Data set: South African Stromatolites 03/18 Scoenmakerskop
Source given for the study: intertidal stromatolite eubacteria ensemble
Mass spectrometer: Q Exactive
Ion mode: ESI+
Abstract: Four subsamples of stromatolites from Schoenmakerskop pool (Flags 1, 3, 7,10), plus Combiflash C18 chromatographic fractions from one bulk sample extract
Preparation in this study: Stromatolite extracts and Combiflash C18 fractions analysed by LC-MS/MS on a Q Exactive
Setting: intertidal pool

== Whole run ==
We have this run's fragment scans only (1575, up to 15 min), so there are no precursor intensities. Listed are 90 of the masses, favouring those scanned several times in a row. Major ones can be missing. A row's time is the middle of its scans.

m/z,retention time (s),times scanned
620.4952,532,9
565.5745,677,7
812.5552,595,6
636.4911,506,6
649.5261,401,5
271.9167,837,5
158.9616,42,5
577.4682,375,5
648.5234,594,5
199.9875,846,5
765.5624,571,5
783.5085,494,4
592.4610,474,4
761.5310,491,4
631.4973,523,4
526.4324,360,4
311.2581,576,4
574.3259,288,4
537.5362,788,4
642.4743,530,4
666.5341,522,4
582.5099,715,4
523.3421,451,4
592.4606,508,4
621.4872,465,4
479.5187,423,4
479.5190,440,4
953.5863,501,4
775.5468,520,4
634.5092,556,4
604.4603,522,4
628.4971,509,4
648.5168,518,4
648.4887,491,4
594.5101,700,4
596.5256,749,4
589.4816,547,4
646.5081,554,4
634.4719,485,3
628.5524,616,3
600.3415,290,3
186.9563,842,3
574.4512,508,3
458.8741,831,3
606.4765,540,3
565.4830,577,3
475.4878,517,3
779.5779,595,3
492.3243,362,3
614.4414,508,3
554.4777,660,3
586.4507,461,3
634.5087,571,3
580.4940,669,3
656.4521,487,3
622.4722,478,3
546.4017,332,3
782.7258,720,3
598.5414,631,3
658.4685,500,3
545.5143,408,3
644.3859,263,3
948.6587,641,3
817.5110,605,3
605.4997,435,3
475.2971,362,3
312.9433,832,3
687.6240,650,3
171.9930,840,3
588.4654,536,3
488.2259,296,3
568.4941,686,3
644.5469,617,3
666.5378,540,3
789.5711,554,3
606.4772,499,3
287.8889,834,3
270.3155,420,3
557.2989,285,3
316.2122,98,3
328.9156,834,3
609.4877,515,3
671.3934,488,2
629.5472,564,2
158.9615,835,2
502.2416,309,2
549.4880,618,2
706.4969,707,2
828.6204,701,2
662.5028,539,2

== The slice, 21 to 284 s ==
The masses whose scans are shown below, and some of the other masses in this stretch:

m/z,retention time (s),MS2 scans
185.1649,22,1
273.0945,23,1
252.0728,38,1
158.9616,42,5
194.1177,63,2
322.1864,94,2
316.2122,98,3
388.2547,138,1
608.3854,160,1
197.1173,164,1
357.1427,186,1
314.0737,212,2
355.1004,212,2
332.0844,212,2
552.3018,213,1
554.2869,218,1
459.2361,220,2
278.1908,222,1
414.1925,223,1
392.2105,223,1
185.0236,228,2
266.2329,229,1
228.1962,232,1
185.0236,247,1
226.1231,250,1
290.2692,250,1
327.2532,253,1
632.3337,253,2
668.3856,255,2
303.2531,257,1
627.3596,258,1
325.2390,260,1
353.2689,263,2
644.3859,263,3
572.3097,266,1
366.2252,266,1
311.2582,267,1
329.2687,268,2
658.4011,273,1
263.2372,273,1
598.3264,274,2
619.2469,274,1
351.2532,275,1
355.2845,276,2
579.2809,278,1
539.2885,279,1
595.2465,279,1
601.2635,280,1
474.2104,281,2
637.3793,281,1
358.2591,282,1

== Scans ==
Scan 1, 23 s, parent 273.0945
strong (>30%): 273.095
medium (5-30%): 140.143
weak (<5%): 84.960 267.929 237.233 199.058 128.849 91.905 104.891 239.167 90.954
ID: Tentative composition C10H18NaO7+. Another ion of the same compound would help confirm this.

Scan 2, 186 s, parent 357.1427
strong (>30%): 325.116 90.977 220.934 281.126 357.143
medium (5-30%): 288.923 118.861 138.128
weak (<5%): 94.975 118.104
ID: Tentative composition C17H22N2NaO5+. Estimated probability 0.50.
Peak formulas, by exact mass:
357.143 C17H22N2NaO5+ precursor
325.116 C16H18N2NaO4+ (CH4O lost)
281.126 C15H18N2NaO2+ (C2H4O3 lost)
138.128 C9H16N+

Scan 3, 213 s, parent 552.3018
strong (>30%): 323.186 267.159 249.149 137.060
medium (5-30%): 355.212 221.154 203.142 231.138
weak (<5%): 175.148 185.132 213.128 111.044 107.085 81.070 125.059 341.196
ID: Likely formula C25H42O12 ([M+NH4]+, ion C25H46NO12+). Estimated probability 0.96.
Peak formulas, by exact mass:
355.212 C19H31O6+ (C6H15NO6 lost)
267.159 C15H23O4+
249.149 C15H21O3+
231.138 C15H19O2+
221.154 C14H21O2+
213.128 C15H17O+
203.142 C14H19O+
185.132 C14H17+
175.148 C13H19+
137.060 C8H9O2+

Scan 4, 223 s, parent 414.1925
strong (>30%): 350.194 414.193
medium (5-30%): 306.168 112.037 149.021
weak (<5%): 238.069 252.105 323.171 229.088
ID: Likely formula C18H33NO6S ([M+Na]+, ion C18H33NNaO6S+). Another ion of the same compound would help confirm this. Estimated probability 0.72.
Peak formulas, by exact mass:
414.193 C18H33NNaO6S+ precursor
350.194 C17H29NNaO5+ (CH4OS lost)
306.168 C15H25NNaO4+ (C3H8O2S lost)
238.069 C9H13NNaO5+ (C9H20OS lost)
149.021 C6H6NaO3+
112.037 C3H7NNaO2+

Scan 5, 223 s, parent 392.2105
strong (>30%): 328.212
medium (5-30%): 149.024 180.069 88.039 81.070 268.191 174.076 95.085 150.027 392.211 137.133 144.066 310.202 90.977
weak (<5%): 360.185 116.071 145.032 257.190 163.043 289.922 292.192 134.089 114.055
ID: Elutes with scan 4, and the two masses fit one molecule, C18H33NO6S, as [M+Na]+ there and [M+H]+ here. So this ion is probably C18H34NO6S+.
Peak formulas, by exact mass:
392.211 C18H34NO6S+ precursor
360.185 C17H30NO5S+ (CH4O lost)
328.212 C17H30NO5+ (CH4OS lost)
310.202 C17H28NO4+
268.191 C15H26NO3+ (C3H8O3S lost)
180.069 C6H14NO3S+
174.076 C7H12NO4+
149.024 C8H5O3+
144.066 C6H10NO3+
137.133 C10H17+
95.085 C7H11+
88.039 C3H6NO2+
81.070 C6H9+

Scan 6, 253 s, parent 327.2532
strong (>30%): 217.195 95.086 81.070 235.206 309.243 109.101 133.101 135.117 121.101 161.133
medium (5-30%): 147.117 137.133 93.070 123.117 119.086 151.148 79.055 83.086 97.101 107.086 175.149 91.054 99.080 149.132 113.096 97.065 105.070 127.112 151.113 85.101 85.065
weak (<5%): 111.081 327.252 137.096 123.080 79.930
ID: Tentatively the lipid MG 16:2 (C19H34O4, [M+H]+). Estimated probability 0.68.
Peak formulas, by exact mass:
327.252 C19H35O4+ precursor
309.243 C19H33O3+ (H2O lost)
235.206 C16H27O+ (C3H8O3 lost)
217.195 C16H25+
175.149 C13H19+
161.133 C12H17+
151.148 C11H19+ (C8H16O4 lost)
151.113 C10H15O+ (C9H20O3 lost)
149.132 C11H17+ (C8H18O4 lost)
147.117 C11H15+
137.133 C10H17+ (C9H18O4 lost)
137.096 C9H13O+ (C10H22O3 lost)
135.117 C10H15+ (C9H20O4 lost)
133.101 C10H13+
127.112 C8H15O+
119.086 C9H11+
113.096 C7H13O+
111.081 C7H11O+
109.101 C8H13+
107.086 C8H11+
105.070 C8H9+
99.080 C6H11O+
97.101 C7H13+
97.065 C6H9O+
95.086 C7H11+
93.070 C7H9+
91.054 C7H7+
85.101 C6H13+
85.065 C5H9O+
83.086 C6H11+
81.070 C6H9+
79.055 C6H7+

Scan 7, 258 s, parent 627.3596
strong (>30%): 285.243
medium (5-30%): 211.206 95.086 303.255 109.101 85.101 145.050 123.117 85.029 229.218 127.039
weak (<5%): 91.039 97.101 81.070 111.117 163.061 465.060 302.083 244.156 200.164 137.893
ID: Tentative composition C29H55O14+.
Peak formulas, by exact mass:
285.243 C17H33O3+
211.206 C14H27O+
145.050 C6H9O4+
127.039 C6H7O3+
109.101 C8H13+
97.101 C7H13+
95.086 C7H11+
91.039 C3H7O3+
85.101 C6H13+
85.029 C4H5O2+
81.070 C6H9+

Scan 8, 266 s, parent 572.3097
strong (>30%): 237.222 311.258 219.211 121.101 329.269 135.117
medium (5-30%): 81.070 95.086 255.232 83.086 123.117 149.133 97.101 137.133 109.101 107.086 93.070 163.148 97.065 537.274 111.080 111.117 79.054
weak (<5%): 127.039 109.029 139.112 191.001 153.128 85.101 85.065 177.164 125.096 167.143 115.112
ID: Probably SQMG 16:1, C25H46O11S, as [M+NH4]+. Estimated probability 0.79.
Peak formulas, by exact mass:
537.274 C25H45O10S+ (H2O + NH3 lost)
329.269 C19H37O4+
311.258 C19H35O3+
255.232 C16H31O2+
237.222 C16H29O+
219.211 C16H27+
163.148 C12H19+
149.133 C11H17+
137.133 C10H17+
135.117 C10H15+
127.039 C6H7O3+
111.117 C8H15+
111.080 C7H11O+
109.101 C8H13+
107.086 C8H11+
97.101 C7H13+
97.065 C6H9O+
95.086 C7H11+
93.070 C7H9+
83.086 C6H11+
81.070 C6H9+
79.054 C6H7+

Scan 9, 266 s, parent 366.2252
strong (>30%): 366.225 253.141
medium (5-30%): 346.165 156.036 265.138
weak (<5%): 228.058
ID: Likely formula C18H33NO5 ([M+Na]+, ion C18H33NNaO5+). Estimated probability 0.90. Likely class: Carboxylic acids and derivatives. Another ion of the same compound would help confirm this.
Peak formulas, by exact mass:
366.225 C18H33NNaO5+ precursor
253.141 C12H22NaO4+ (C6H11NO lost)

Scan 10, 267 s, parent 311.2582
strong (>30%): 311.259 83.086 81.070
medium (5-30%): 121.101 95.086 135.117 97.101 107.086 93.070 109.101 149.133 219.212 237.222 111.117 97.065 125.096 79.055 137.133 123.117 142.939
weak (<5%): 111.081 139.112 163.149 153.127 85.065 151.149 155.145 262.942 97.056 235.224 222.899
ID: Ion formula C19H35O3+; adduct and structure open. Estimated probability 1.00. Likely class: Glycerolipids. May be an in-source fragment.
Peak formulas, by exact mass:
311.259 C19H35O3+ precursor
237.222 C16H29O+ (C3H6O2 lost)
219.212 C16H27+ (C3H8O3 lost)
163.149 C12H19+ (C7H16O3 lost)
153.127 C10H17O+ (C9H18O2 lost)
151.149 C11H19+ (C8H16O3 lost)
149.133 C11H17+ (C8H18O3 lost)
139.112 C9H15O+ (C10H20O2 lost)
137.133 C10H17+ (C9H18O3 lost)
135.117 C10H15+ (C9H20O3 lost)
125.096 C8H13O+ (C11H22O2 lost)
111.117 C8H15+
111.081 C7H11O+
109.101 C8H13+
107.086 C8H11+
97.101 C7H13+
97.065 C6H9O+
95.086 C7H11+
93.070 C7H9+
85.065 C5H9O+
83.086 C6H11+
81.070 C6H9+
79.055 C6H7+

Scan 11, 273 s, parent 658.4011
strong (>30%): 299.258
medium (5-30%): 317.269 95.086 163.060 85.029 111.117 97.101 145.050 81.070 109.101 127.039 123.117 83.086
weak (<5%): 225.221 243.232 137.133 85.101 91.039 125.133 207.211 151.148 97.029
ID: Tentative composition C30H60NO14+.
Peak formulas, by exact mass:
317.269 C18H37O4+
299.258 C18H35O3+
243.232 C15H31O2+
225.221 C15H29O+
163.060 C6H11O5+
145.050 C6H9O4+
137.133 C10H17+
127.039 C6H7O3+
111.117 C8H15+
109.101 C8H13+
97.101 C7H13+
95.086 C7H11+
85.029 C4H5O2+
83.086 C6H11+
81.070 C6H9+

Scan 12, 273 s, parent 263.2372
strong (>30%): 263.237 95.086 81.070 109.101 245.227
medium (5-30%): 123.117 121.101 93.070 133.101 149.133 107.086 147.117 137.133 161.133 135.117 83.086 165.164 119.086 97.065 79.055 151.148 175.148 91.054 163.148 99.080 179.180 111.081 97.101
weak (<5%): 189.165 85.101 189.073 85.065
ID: Ion formula C18H31O+; adduct and structure open. Estimated probability 1.00. Likely class: Fatty Acyls.
Peak formulas, by exact mass:
263.237 C18H31O+ precursor
245.227 C18H29+ (H2O lost)
189.165 C14H21+ (C4H10O lost)
179.180 C13H23+ (C5H8O lost)
175.148 C13H19+ (C5H12O lost)
165.164 C12H21+ (C6H10O lost)
163.148 C12H19+ (C6H12O lost)
161.133 C12H17+ (C6H14O lost)
151.148 C11H19+ (C7H12O lost)
149.133 C11H17+ (C7H14O lost)
147.117 C11H15+ (C7H16O lost)
137.133 C10H17+ (C8H14O lost)
135.117 C10H15+ (C8H16O lost)
133.101 C10H13+ (C8H18O lost)
119.086 C9H11+ (C9H20O lost)
111.081 C7H11O+ (C11H20 lost)
109.101 C8H13+ (C10H18O lost)
107.086 C8H11+ (C10H20O lost)
99.080 C6H11O+ (C12H20 lost)
97.101 C7H13+ (C11H18O lost)
97.065 C6H9O+ (C12H22 lost)
95.086 C7H11+ (C11H20O lost)
93.070 C7H9+ (C11H22O lost)
91.054 C7H7+ (C11H24O lost)
85.101 C6H13+ (C12H18O lost)
85.065 C5H9O+ (C13H22 lost)
83.086 C6H11+ (C12H20O lost)
81.070 C6H9+ (C12H22O lost)
79.055 C6H7+ (C12H24O lost)

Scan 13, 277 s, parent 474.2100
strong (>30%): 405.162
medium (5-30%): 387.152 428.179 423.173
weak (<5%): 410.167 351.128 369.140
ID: Candidate ion formulas, none certain: C18H37NO11P+, score 0.12. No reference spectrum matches.

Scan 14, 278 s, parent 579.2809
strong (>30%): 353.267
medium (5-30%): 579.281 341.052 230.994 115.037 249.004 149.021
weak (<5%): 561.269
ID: Probably SQMG 16:0, C25H48O11S, as [M+Na]+. Estimated probability 0.88.
Peak formulas, by exact mass:
579.281 C25H48NaO11S+ precursor
353.267 C19H38NaO4+
341.052 C9H18NaO10S+
230.994 C6H8NaO6S+
115.037 C3H8NaO3+

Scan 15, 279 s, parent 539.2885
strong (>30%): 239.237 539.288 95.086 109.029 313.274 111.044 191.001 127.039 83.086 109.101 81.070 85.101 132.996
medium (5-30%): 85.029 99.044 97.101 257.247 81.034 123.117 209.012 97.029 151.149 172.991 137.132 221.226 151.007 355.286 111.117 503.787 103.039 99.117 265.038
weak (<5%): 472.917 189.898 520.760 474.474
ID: Ion formula C25H47O10S+; adduct and structure open. Another ion of the same compound would help confirm this. Estimated probability 0.95.
Peak formulas, by exact mass:
539.288 C25H47O10S+ precursor
355.286 C21H39O4+ (C4H8O6S lost)
313.274 C19H37O3+
265.038 C9H13O7S+
257.247 C16H33O2+
239.237 C16H31O+
221.226 C16H29+
209.012 C6H9O6S+
191.001 C6H7O5S+
172.991 C6H5O4S+
151.149 C11H19+
151.007 C4H7O4S+
137.132 C10H17+
132.996 C4H5O3S+
127.039 C6H7O3+
111.117 C8H15+
111.044 C6H7O2+
109.101 C8H13+
109.029 C6H5O2+
103.039 C4H7O3+
99.117 C7H15+
99.044 C5H7O2+
97.101 C7H13+
97.029 C5H5O2+
95.086 C7H11+
85.101 C6H13+
85.029 C4H5O2+
83.086 C6H11+
81.070 C6H9+
81.034 C5H5O+

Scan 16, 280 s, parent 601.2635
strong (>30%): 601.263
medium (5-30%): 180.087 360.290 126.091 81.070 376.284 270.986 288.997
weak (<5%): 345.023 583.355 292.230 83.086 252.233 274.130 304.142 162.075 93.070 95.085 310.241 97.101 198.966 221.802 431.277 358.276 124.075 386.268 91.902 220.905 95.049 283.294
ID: Comes out with scan 14, and the two masses fit one molecule, C25H48O11S, as [M+Na]+ there and [M+2Na-H]+ here. From this scan alone: By mass alone: 126.091 C7H12NO+, 97.101 C7H13+, 95.085 C7H11+, 95.049 C6H7O+, 93.070 C7H9+, 83.086 C6H11+, 81.070 C6H9+. No confident formula. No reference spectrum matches.

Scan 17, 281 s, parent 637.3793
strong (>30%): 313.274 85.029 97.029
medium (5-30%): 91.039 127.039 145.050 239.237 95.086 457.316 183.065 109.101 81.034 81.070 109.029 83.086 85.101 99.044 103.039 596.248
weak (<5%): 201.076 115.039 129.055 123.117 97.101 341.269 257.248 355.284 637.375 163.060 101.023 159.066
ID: Tentative composition C31H57O13+.
Peak formulas, by exact mass:
637.375 C31H57O13+ precursor
457.316 C25H45O7+ (C6H12O6 lost)
341.269 C20H37O4+
313.274 C19H37O3+
239.237 C16H31O+
201.076 C9H13O5+
183.065 C9H11O4+
145.050 C6H9O4+
129.055 C6H9O3+
127.039 C6H7O3+
115.039 C5H7O3+
109.101 C8H13+
109.029 C6H5O2+
103.039 C4H7O3+
99.044 C5H7O2+
97.101 C7H13+
97.029 C5H5O2+
95.086 C7H11+
91.039 C3H7O3+
85.101 C6H13+
85.029 C4H5O2+
83.086 C6H11+
81.070 C6H9+
81.034 C5H5O+

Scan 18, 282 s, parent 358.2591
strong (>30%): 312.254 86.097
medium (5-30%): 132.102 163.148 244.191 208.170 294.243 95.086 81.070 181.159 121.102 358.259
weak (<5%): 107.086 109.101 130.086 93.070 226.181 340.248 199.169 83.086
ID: Likely formula C19H35NO5 ([M+H]+, ion C19H36NO5+). Estimated probability 0.86. Likely class: Carboxylic acids and derivatives.
Peak formulas, by exact mass:
358.259 C19H36NO5+ precursor
312.254 C18H34NO3+ (CH2O2 lost)
294.243 C18H32NO2+ (CH2O2 + H2O lost)
244.191 C13H26NO3+ (C6H10O2 lost)
208.170 C13H22NO+ (C6H14O4 lost)
181.159 C12H21O+ (C7H15NO4 lost)
163.148 C12H19+ (C7H17NO5 lost)
132.102 C6H14NO2+
109.101 C8H13+
107.086 C8H11+
95.086 C7H11+
86.097 C5H12N+
81.070 C6H9+

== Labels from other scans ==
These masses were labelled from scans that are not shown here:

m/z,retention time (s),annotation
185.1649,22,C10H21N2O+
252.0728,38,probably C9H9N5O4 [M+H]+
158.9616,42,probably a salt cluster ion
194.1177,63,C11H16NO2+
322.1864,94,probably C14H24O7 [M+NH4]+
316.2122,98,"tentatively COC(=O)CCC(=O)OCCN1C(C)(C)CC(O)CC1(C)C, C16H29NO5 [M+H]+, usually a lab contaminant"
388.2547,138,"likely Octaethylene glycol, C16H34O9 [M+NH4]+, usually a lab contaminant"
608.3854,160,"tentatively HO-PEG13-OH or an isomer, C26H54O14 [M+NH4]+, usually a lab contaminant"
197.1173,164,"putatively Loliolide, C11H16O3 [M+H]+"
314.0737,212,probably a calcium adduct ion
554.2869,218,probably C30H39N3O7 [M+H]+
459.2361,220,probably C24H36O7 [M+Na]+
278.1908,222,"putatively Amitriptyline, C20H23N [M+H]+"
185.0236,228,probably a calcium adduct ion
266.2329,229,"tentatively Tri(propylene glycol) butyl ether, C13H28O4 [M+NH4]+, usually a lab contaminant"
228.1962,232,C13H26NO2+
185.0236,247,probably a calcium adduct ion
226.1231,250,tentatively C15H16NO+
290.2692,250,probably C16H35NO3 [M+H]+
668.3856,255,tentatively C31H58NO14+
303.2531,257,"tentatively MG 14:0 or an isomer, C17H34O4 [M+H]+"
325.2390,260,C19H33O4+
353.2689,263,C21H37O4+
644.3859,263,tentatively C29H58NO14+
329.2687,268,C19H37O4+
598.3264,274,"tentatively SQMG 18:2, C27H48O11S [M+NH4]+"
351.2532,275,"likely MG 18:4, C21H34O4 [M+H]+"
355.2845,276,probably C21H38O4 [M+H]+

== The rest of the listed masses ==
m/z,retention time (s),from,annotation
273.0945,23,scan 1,tentatively C10H18NaO7+
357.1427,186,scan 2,tentatively C17H22N2NaO5+
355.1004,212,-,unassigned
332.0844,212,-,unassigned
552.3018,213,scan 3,probably C25H42O12 [M+NH4]+
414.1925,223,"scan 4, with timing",probably [M+Na]+ of the molecule that gives 392.2105 (C18H33NO6S)
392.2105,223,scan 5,probably C18H33NO6S [M+H]+
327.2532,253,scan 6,"tentatively MG 16:2, C19H34O4 [M+H]+"
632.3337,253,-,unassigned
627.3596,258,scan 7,tentatively C29H55O14+
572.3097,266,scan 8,"likely SQMG 16:1, C25H46O11S [M+NH4]+"
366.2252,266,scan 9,probably C18H33NO5 [M+Na]+
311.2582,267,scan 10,C19H35O3+
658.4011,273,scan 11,tentatively C30H60NO14+
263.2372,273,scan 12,C18H31O+
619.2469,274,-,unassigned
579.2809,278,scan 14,"likely SQMG 16:0, C25H48O11S [M+Na]+"
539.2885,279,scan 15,probably C25H47O10S+
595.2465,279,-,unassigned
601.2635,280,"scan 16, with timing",probably [M+2Na-H]+ of the molecule that gives 579.2809 (likely SQMG 16:0)
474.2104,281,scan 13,unassigned
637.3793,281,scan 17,tentatively C31H57O13+
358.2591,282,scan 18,probably C19H35NO5 [M+H]+

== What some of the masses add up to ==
- At 223 s, 2 masses probably come from one molecule, C18H33NO6S: 392.2105 [M+H]+ and 414.1925 [M+Na]+.
- At 278 s, 2 masses probably come from one molecule, likely SQMG 16:0 (C25H48O11S): 579.2809 [M+Na]+ and 601.2635 [M+2Na-H]+.